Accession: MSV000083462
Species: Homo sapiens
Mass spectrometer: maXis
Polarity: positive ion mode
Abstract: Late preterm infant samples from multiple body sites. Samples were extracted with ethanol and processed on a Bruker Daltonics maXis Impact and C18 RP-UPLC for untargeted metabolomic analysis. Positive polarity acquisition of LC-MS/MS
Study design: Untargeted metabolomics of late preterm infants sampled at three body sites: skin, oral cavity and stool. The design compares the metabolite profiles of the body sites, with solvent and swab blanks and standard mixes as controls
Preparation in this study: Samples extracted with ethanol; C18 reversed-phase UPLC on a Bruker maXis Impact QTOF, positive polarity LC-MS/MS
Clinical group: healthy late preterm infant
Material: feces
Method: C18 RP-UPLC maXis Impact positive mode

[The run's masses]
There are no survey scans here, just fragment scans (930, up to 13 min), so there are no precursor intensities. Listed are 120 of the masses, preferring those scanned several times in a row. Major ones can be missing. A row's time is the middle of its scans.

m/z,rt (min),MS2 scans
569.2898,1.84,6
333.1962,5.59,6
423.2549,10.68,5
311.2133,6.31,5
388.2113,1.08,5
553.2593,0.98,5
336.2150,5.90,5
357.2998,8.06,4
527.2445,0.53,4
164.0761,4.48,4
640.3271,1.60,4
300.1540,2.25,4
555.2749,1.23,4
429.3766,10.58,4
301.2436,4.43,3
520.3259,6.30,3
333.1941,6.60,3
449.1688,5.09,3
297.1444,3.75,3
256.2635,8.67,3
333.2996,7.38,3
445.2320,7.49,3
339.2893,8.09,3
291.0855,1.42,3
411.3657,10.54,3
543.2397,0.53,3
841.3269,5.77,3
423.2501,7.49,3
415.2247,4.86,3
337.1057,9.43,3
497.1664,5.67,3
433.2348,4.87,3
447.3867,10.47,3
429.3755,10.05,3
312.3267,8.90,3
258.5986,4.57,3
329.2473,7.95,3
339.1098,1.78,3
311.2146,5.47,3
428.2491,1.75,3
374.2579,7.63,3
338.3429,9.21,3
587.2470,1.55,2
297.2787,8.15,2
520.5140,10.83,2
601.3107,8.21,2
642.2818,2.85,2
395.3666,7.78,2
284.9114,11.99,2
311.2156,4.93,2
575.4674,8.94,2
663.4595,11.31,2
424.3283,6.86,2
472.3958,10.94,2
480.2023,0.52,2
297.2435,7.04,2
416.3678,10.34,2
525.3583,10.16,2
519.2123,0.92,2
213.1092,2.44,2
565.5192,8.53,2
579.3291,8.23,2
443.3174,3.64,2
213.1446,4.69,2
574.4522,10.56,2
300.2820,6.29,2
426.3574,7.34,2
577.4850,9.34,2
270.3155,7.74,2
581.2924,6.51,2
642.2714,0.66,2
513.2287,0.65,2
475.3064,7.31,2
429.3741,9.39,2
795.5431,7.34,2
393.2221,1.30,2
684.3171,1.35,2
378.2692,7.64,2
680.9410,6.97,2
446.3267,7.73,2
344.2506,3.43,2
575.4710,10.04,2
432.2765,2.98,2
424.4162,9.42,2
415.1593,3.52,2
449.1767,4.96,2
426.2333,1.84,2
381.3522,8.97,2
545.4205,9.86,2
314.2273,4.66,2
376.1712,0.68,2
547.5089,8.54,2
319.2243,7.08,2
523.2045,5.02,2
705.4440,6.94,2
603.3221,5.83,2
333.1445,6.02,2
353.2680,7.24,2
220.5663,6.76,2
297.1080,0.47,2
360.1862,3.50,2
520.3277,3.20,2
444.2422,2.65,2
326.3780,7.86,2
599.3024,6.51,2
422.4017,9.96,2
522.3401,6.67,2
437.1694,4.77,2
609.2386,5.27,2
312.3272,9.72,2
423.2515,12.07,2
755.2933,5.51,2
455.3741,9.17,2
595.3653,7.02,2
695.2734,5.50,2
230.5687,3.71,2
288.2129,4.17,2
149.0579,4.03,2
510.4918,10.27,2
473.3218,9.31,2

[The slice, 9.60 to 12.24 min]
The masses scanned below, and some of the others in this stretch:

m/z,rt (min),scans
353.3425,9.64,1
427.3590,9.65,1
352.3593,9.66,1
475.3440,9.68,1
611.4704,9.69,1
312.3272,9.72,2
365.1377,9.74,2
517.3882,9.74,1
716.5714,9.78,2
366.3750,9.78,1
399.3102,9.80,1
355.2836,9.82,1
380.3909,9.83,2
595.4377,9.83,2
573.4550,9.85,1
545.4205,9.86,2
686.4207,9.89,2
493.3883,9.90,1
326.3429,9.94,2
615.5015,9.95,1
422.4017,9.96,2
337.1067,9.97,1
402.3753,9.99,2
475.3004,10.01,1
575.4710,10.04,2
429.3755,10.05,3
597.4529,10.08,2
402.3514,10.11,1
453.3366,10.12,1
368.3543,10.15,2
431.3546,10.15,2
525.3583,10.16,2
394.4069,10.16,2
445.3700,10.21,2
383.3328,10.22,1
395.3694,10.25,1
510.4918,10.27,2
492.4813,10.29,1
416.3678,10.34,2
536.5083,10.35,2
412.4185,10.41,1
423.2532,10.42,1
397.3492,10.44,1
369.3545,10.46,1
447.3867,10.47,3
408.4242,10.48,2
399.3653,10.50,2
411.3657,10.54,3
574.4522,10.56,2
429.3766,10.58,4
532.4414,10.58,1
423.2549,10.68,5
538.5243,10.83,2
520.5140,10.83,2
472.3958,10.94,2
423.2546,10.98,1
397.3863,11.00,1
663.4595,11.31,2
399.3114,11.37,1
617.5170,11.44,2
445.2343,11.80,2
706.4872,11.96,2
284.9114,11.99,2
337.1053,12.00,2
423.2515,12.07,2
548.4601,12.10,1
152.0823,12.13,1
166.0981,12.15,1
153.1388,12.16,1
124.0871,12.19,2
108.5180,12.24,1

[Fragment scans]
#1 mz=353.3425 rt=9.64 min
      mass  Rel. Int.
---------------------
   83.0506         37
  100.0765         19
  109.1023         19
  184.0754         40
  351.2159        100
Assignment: Low-mass fragments fit 109.1023 C8H13+, 100.0765 C5H10NO+. Formula: undetermined. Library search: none.

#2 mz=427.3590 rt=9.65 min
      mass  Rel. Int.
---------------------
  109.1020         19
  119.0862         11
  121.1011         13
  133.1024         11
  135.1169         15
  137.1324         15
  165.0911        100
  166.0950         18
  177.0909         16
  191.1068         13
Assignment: Ranked ion formulas (unconfirmed): C29H47O2+, score 0.70. Under C29H47O2+: assigned product ions: 191.1068 C12H15O2+, 177.0909 C11H13O2+, 165.0911 C10H13O2+, 137.1324 C10H17+, 135.1169 C10H15+, 121.1011 C9H13+, 119.0862 C9H11+, 109.1020 C8H13+. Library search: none.

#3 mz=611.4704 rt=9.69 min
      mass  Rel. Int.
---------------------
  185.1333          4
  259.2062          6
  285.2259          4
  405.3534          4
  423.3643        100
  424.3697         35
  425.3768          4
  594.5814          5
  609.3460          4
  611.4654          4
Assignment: Likely formula C39H62O5 ([M+H]+, ion C39H63O5+). This scan alone may not settle the call.
Assigned peaks:
259.2062: C18H27O+
405.3534: C30H45+
423.3643: C30H47O+
611.4654: C39H63O5+ (precursor)

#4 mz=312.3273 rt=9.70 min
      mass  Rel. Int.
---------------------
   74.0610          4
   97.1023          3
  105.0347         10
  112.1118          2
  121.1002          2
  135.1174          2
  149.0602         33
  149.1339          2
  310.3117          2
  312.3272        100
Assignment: Ion formula probably C20H42NO+. This spectrum alone may not be enough to confirm it.

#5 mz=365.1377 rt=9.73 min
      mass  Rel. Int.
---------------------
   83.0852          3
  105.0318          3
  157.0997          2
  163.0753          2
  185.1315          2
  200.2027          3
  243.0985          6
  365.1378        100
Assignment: Ion formula probably C20H22NaO5+. This scan alone may not settle the call.
Assigned peaks:
83.0852: C6H11+
105.0318: C5H6NaO+
163.0753: C10H11O2+
185.1315: C14H17+
243.0985: C13H16NaO3+
365.1378: C20H22NaO5+ (precursor)

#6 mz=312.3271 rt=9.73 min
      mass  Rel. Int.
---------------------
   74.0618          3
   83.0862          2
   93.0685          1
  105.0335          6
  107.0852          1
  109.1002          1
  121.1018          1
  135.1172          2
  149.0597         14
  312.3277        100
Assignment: Ion formula probably C20H42NO+. This spectrum alone may not be enough to confirm it.

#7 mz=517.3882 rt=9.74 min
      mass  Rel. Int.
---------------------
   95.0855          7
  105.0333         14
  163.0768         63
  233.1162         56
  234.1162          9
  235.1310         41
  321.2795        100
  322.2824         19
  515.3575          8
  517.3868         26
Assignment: Likely formula C30H54O5 ([M+Na]+, ion C30H54NaO5+). This scan alone may not settle the call.
Assigned peaks:
95.0855: C7H11+
105.0333: C7H5O+
235.1310: C12H20NaO3+
321.2795: C21H37O2+
517.3868: C30H54NaO5+ (precursor)

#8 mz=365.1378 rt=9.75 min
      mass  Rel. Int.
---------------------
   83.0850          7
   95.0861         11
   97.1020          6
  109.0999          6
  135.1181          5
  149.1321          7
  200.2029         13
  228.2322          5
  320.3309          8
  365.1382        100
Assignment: Ion formula probably C20H22NaO5+. This scan alone may not settle the call.

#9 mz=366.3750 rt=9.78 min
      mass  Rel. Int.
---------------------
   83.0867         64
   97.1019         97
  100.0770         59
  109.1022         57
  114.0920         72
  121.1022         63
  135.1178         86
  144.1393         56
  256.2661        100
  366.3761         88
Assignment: The ion is C24H48NO+. Class: Fatty Acyls.
Assigned peaks:
97.1019: C7H13+
109.1022: C8H13+
114.0920: C6H12NO+
121.1022: C9H13+
135.1178: C10H15+
144.1393: C8H18NO+
366.3761: C24H48NO+ (precursor)

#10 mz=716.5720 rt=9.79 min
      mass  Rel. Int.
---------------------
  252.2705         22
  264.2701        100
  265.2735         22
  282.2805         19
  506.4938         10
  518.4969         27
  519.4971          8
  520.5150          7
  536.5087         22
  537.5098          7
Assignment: Likely formula C40H77NO9 ([M+H]+, ion C40H78NO9+). Class: Sphingolipids. This scan alone may not settle the call.
Assigned peaks:
264.2701: C18H34N+
282.2805: C18H36NO+
506.4938: C33H64NO2+
518.4969: C34H64NO2+

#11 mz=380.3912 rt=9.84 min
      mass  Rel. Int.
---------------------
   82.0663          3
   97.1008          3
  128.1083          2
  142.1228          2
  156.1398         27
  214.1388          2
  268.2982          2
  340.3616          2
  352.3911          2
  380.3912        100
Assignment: The ion is C25H50NO+. This scan alone may not settle the call.

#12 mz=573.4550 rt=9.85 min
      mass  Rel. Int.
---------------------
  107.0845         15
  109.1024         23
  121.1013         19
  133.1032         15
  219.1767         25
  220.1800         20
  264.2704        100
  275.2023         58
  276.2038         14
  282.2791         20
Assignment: Low-mass fragments fit 121.1013 C9H13+. Formula: undetermined. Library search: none.

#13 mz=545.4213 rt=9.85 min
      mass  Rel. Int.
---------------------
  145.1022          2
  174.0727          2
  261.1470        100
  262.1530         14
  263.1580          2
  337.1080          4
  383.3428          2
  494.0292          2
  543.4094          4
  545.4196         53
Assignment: Likely formula C32H58O5 ([M+Na]+, ion C32H58NaO5+).
Candidates for C32H58O5 [M+Na]+, with the chance of each:
CCCCCCCCCCCCCCCCCC(=O)OC1CCC(C)C23OC(C)C(CC(O)C12C)C3O (in silico) (0.04)
CCCCCCCCCCCCCCCCCC(=O)OC1CCC(O)C2CC(=O)OC(C)CCCCC12 (in silico) (0.03)
CCCCCCCCCCCCCCCCCOC1OC2OC3(C)CCC4C(C)CCC(C1C)C24OO3 (in silico) (0.03)
not listed (0.90)

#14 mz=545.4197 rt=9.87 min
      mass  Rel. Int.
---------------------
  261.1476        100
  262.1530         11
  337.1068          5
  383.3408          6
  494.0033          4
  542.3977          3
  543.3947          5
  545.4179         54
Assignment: Likely formula C32H58O5 ([M+Na]+, ion C32H58NaO5+).
Candidates for C32H58O5 [M+Na]+, with the chance of each:
CCCCCCCCCCCCCCCCCC(=O)OC1CCC(C)C23OC(C)C(CC(O)C12C)C3O (in silico) (0.04)
CCCCCCCCCCCCCCCCCC(=O)OC1CCC(O)C2CC(=O)OC(C)CCCCC12 (in silico) (0.03)
CCCCCCCCCCCCCCCCCOC1OC2OC3(C)CCC4C(C)CCC(C1C)C24OO3 (in silico) (0.03)
not listed (0.90)

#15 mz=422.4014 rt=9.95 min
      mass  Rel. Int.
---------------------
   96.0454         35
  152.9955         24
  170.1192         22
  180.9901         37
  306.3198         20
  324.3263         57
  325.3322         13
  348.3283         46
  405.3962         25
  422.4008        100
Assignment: Ion formula probably C27H52NO2+.
Assigned peaks:
96.0454: C5H6NO+
324.3263: C21H42NO+ (loss of C6H10O)
348.3283: C23H42NO+ (loss of C4H10O)
422.4008: C27H52NO2+ (precursor)

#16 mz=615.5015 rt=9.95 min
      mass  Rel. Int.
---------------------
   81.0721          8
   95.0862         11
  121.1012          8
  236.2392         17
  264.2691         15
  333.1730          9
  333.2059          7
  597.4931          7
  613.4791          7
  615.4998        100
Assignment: Neutral losses: H2O to 597.4931. Low-mass fragments fit 121.1012 C9H13+, 95.0862 C7H11+. Formula: undetermined. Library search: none.

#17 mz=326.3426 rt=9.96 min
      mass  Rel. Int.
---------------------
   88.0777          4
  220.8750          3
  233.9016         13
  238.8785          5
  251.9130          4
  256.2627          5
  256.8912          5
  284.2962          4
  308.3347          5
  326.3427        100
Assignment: Neutral losses: C3H6 to 284.2962. Formula: undetermined. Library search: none.

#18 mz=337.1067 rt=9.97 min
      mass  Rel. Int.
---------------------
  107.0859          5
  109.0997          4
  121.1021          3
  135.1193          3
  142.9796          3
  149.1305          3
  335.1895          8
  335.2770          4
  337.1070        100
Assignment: Ion formula probably C18H18NaO5+. This scan alone may not settle the call.

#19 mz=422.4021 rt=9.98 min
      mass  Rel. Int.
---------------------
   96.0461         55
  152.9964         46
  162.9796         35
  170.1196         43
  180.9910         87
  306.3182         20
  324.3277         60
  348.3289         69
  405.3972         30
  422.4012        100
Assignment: Formula: undetermined. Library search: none.

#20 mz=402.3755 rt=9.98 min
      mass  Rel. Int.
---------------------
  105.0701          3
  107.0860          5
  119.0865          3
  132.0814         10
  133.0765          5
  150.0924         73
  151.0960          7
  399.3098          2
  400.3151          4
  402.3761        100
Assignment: Likely formula C27H47NO ([M+H]+, ion C27H48NO+).
Candidates for C27H47NO [M+H]+, with the chance of each:
N-octadecyl-3-phenylpropanamide, CCCCCCCCCCCCCCCCCCNC(=O)CCc1ccccc1 (0.18)
CCCCCCCCCCCCCCCCCCNC(=O)c1ccc(CC)cc1 (in silico) (0.11)
not listed (0.71)
Assigned peaks:
105.0701: C8H9+
107.0860: C8H11+
132.0814: C9H10N+
150.0924: C9H12NO+
402.3761: C27H48NO+ (precursor)

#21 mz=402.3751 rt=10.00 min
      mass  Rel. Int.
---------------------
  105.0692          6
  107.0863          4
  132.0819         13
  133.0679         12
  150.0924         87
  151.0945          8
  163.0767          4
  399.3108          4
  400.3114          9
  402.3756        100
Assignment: Low-mass fragments fit 150.0924 C9H12NO+, 132.0819 C9H10N+, 105.0692 C8H9+. Ranked ion formulas (unconfirmed): C27H48NO+, score 0.44. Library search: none.

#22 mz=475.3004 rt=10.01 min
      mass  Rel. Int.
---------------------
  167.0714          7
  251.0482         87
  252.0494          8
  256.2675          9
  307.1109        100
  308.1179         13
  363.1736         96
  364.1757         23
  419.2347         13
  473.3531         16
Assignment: Likely formula C28H43O4P ([M+H]+, ion C28H44O4P+). Class: Organic phosphoric acids and derivatives.
Assigned peaks:
307.1109: C16H20O4P+
308.1179: C16H21O4P+•
363.1736: C20H28O4P+
419.2347: C24H36O4P+ (loss of C4H8)

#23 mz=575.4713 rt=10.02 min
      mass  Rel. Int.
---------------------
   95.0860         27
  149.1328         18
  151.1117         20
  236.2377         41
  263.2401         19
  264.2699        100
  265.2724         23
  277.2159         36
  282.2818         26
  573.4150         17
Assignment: Low-mass fragments fit 149.1328 C11H17+, 95.0860 C7H11+. Formula: undetermined. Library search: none.

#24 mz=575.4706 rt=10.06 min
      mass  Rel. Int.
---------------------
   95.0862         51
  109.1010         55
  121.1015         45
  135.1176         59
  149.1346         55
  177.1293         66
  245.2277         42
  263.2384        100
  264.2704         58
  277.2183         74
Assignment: Ion formula probably C36H63O5+.
Assigned peaks:
95.0862: C7H11+
109.1010: C8H13+
121.1015: C9H13+
135.1176: C10H15+
245.2277: C18H29+
263.2384: C18H31O+

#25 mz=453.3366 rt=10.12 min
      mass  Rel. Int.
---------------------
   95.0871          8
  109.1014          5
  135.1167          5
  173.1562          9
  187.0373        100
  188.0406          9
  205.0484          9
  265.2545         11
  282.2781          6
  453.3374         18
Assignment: Ion formula probably C30H45O3+. This spectrum alone may not be enough to confirm it.

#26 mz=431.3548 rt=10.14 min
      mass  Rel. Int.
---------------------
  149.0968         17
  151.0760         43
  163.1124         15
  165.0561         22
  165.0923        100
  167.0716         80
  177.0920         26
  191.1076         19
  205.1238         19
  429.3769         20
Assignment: Ion formula probably C28H47O3+. This scan alone may not settle the call.

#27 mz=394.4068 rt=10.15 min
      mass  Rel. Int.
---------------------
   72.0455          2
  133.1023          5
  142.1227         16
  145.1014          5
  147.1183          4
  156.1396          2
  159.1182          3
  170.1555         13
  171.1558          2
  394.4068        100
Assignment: Ion formula probably C26H52NO+. This scan alone may not settle the call.

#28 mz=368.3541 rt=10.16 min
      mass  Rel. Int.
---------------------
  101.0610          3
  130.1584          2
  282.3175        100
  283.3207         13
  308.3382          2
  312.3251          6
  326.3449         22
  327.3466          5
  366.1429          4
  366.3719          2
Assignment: Ion formula probably C23H46NO2+. This scan alone may not settle the call.
Assigned peaks:
282.3175: C19H40N+ (loss of C4H6O2)
312.3251: C20H42NO+ (loss of C3H4O)

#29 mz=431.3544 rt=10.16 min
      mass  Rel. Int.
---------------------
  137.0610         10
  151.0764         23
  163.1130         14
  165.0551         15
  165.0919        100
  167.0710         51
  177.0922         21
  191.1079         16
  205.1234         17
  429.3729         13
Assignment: Ion formula probably C28H47O3+. This scan alone may not settle the call.
Candidates for C28H46O3 [M+H]+, with the chance of each:
CC1=C(C)C2=C(CCC(C)(CCCC(C)CCCC(C)CCCC(C)C)O2)C(=O)C1=O (0.06)
CC(=CCC1=C(O)C(C)=C(C)C(=O)C1=O)CCCC(C)CCCC(C)CCCC(C)C (0.03)
Cc1c(O)cc2c(c1C)OC(C)(CCCC(C)CCCC(C)CCCC(C)C)CC2=O (0.03)
not listed (0.88)
Assigned peaks:
151.0764: C9H11O2+
165.0551: C9H9O3+
165.0919: C10H13O2+
167.0710: C9H11O3+
177.0922: C11H13O2+
191.1079: C12H15O2+
205.1234: C13H17O2+

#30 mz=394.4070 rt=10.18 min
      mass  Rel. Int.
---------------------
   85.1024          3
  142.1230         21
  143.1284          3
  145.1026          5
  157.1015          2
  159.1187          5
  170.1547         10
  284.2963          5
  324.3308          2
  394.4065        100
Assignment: Likely formula C26H51NO ([M+H]+, ion C26H52NO+). This scan alone may not settle the call.
Assigned peaks:
142.1230: C8H16NO+
170.1547: C10H20NO+
284.2963: C18H38NO+
394.4065: C26H52NO+ (precursor)

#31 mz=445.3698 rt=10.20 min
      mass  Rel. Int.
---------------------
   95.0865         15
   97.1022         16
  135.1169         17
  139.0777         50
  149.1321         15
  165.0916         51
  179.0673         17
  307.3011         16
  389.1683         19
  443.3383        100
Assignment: Ion formula probably C29H49O3+. This scan alone may not settle the call.

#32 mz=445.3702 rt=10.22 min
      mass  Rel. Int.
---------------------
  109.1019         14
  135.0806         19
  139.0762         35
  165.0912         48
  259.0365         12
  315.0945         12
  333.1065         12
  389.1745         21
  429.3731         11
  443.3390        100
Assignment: Low-mass fragments fit 109.1019 C8H13+. Formula: undetermined. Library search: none.

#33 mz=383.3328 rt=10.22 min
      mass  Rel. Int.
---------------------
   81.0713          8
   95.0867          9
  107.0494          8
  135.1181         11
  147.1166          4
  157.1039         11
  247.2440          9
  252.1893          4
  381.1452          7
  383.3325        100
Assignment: The ion is C27H43O+. This scan alone may not settle the call.

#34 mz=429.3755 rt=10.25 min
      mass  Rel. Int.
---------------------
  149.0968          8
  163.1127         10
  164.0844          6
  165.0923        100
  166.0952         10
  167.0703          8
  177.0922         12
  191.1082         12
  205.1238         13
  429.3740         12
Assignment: Ion formula probably C29H49O2+. This scan alone may not settle the call.

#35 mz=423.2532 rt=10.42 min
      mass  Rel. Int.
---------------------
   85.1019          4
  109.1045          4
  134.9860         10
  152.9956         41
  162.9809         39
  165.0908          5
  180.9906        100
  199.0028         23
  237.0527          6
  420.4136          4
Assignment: Ion formula probably C20H40O7P+. This scan alone may not settle the call.
Candidates for C20H39O7P [M+H]+, with the chance of each:
dibutyl 2-dibutoxyphosphorylbutanedioate, CCCCOC(=O)CC(C(=O)OCCCC)P(=O)(OCCCC)OCCCC (0.23)
(1,4-dioctoxy-1,4-dioxobutan-2-yl)phosphonic acid, CCCCCCCCOC(=O)CC(C(=O)OCCCCCCCC)P(=O)(O)O (0.08)
not listed (0.69)
Assigned peaks:
152.9956: C3H6O5P+
165.0908: C10H13O2+
180.9906: C4H6O6P+
237.0527: C8H14O6P+

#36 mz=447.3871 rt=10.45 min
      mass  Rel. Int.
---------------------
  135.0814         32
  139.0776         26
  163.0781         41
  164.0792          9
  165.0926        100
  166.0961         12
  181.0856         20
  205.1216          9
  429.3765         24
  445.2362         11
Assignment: Neutral losses: H2O to 429.3765. Low-mass fragments fit 135.0814 C9H11O+. Formula: undetermined. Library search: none.

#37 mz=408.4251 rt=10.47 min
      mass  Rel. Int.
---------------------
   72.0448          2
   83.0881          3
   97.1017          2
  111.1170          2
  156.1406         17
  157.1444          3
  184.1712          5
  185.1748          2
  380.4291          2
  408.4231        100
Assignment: Neutral losses: CO to 380.4291. Low-mass fragments fit 111.1170 C8H15+, 97.1017 C7H13+, 72.0448 C3H6NO+. Formula: undetermined. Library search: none.

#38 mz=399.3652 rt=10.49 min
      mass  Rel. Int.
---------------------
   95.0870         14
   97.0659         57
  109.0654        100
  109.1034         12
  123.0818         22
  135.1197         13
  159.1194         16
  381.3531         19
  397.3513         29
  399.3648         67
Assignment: Neutral losses: H2O to 381.3531. Low-mass fragments fit 109.0654 C7H9O+, 97.0659 C6H9O+. Ranked ion formulas (unconfirmed): C25H51OS+, score 0.10. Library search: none.

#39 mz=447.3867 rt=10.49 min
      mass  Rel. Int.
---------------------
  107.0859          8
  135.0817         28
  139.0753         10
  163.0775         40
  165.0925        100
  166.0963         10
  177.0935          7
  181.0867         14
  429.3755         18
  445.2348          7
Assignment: Neutral losses: H2O to 429.3755. Low-mass fragments fit 107.0859 C8H11+. Formula: undetermined. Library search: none.

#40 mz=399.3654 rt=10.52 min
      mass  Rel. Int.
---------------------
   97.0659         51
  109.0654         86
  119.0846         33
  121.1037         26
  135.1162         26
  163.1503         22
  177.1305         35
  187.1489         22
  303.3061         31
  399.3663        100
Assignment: Low-mass fragments fit 135.1162 C10H15+, 109.0654 C7H9O+, 97.0659 C6H9O+. Formula: undetermined. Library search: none.

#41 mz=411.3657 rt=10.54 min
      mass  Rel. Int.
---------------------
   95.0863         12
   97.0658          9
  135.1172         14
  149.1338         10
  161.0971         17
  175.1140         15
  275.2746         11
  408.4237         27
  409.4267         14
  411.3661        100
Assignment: Low-mass fragments fit 135.1172 C10H15+, 97.0658 C6H9O+, 95.0863 C7H11+. Formula: undetermined. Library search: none.

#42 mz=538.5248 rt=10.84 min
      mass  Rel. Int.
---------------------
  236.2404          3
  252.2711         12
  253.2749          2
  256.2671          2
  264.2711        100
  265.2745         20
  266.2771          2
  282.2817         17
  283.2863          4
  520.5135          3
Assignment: Likely inorganic or metal-containing ion. This scan alone may not settle the call.

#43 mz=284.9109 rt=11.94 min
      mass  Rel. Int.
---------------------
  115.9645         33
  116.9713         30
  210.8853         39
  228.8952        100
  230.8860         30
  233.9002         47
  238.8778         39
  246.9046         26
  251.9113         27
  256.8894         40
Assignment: Likely inorganic or metal-containing ion.

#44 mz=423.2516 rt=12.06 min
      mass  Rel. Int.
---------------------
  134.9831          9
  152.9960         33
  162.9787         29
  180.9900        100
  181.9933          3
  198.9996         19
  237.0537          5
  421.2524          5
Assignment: Tentatively dibutyl 2-dibutoxyphosphorylbutanedioate, CCCCOC(=O)CC(C(=O)OCCCC)P(=O)(OCCCC)OCCCC (C20H39O7P, [M+H]+). This scan alone may not settle the call.
Candidates for C20H39O7P [M+H]+, with the chance of each:
dibutyl 2-dibutoxyphosphorylbutanedioate, CCCCOC(=O)CC(C(=O)OCCCC)P(=O)(OCCCC)OCCCC (0.55)
not listed (0.45)
Assigned peaks:
162.9787: C4H4O5P+
180.9900: C4H6O6P+
198.9996: C4H8O7P+
237.0537: C8H14O6P+

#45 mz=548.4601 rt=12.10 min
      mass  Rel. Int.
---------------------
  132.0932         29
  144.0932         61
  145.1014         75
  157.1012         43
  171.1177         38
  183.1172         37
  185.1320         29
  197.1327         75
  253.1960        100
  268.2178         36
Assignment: Low-mass fragments fit 171.1177 C13H15+, 157.1012 C12H13+, 145.1014 C11H13+. Formula: undetermined. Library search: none.

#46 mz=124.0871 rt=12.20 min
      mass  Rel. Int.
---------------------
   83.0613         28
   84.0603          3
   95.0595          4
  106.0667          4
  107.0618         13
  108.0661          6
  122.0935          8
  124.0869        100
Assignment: The ion is C6H10N3+.

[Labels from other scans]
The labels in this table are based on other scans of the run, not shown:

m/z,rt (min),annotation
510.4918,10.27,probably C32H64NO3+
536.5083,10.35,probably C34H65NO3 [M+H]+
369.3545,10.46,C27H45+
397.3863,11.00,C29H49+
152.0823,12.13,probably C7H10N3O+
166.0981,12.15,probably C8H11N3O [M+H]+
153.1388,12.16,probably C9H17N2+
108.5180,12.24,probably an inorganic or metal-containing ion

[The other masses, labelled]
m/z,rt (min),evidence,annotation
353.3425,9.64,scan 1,unknown
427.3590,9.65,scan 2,unknown
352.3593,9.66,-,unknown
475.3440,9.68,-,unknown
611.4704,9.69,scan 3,probably C39H62O5 [M+H]+
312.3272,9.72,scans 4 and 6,tentatively C20H42NO+
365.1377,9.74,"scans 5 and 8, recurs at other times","tentatively C20H22NaO5+ (perhaps background, or a peak's tail)"
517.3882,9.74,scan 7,probably C30H54O5 [M+Na]+
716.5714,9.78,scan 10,probably C40H77NO9 [M+H]+
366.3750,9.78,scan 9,C24H48NO+
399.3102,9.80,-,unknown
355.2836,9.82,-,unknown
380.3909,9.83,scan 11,probably C25H50NO+
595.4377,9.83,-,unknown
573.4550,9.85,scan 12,unknown
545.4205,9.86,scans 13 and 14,probably C32H58O5 [M+Na]+
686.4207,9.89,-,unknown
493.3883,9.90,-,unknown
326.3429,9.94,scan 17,unknown
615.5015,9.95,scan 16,unknown
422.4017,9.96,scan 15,tentatively C27H52NO2+
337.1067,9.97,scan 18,tentatively C18H18NaO5+
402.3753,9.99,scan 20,probably C27H47NO [M+H]+
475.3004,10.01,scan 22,probably C28H43O4P [M+H]+
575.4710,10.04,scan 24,tentatively C36H63O5+
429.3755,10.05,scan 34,tentatively C29H49O2+
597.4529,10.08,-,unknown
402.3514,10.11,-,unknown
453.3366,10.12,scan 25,tentatively C30H45O3+
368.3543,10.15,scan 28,tentatively C23H46NO2+
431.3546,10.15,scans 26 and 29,tentatively C28H47O3+
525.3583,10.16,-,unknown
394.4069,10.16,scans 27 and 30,probably C26H51NO [M+H]+
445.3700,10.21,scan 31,tentatively C29H49O3+
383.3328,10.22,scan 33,probably C27H43O+
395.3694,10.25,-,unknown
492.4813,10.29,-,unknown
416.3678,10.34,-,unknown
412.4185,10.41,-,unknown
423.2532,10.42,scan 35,tentatively C20H40O7P+
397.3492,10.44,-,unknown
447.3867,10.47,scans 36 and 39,unknown
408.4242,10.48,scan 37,unknown
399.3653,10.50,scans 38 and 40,unknown
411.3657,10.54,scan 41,unknown
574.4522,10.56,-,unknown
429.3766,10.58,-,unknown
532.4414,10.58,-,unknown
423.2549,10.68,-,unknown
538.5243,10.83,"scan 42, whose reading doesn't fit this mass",unknown
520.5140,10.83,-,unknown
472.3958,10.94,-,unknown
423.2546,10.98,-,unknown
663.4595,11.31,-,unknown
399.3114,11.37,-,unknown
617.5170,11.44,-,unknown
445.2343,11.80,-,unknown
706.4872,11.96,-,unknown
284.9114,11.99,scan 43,probably an inorganic or metal-containing ion
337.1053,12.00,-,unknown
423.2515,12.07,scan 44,"tentatively dibutyl 2-dibutoxyphosphorylbutanedioate, C20H39O7P [M+H]+, usually a lab contaminant"
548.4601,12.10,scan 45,unknown
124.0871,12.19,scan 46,probably C6H10N3+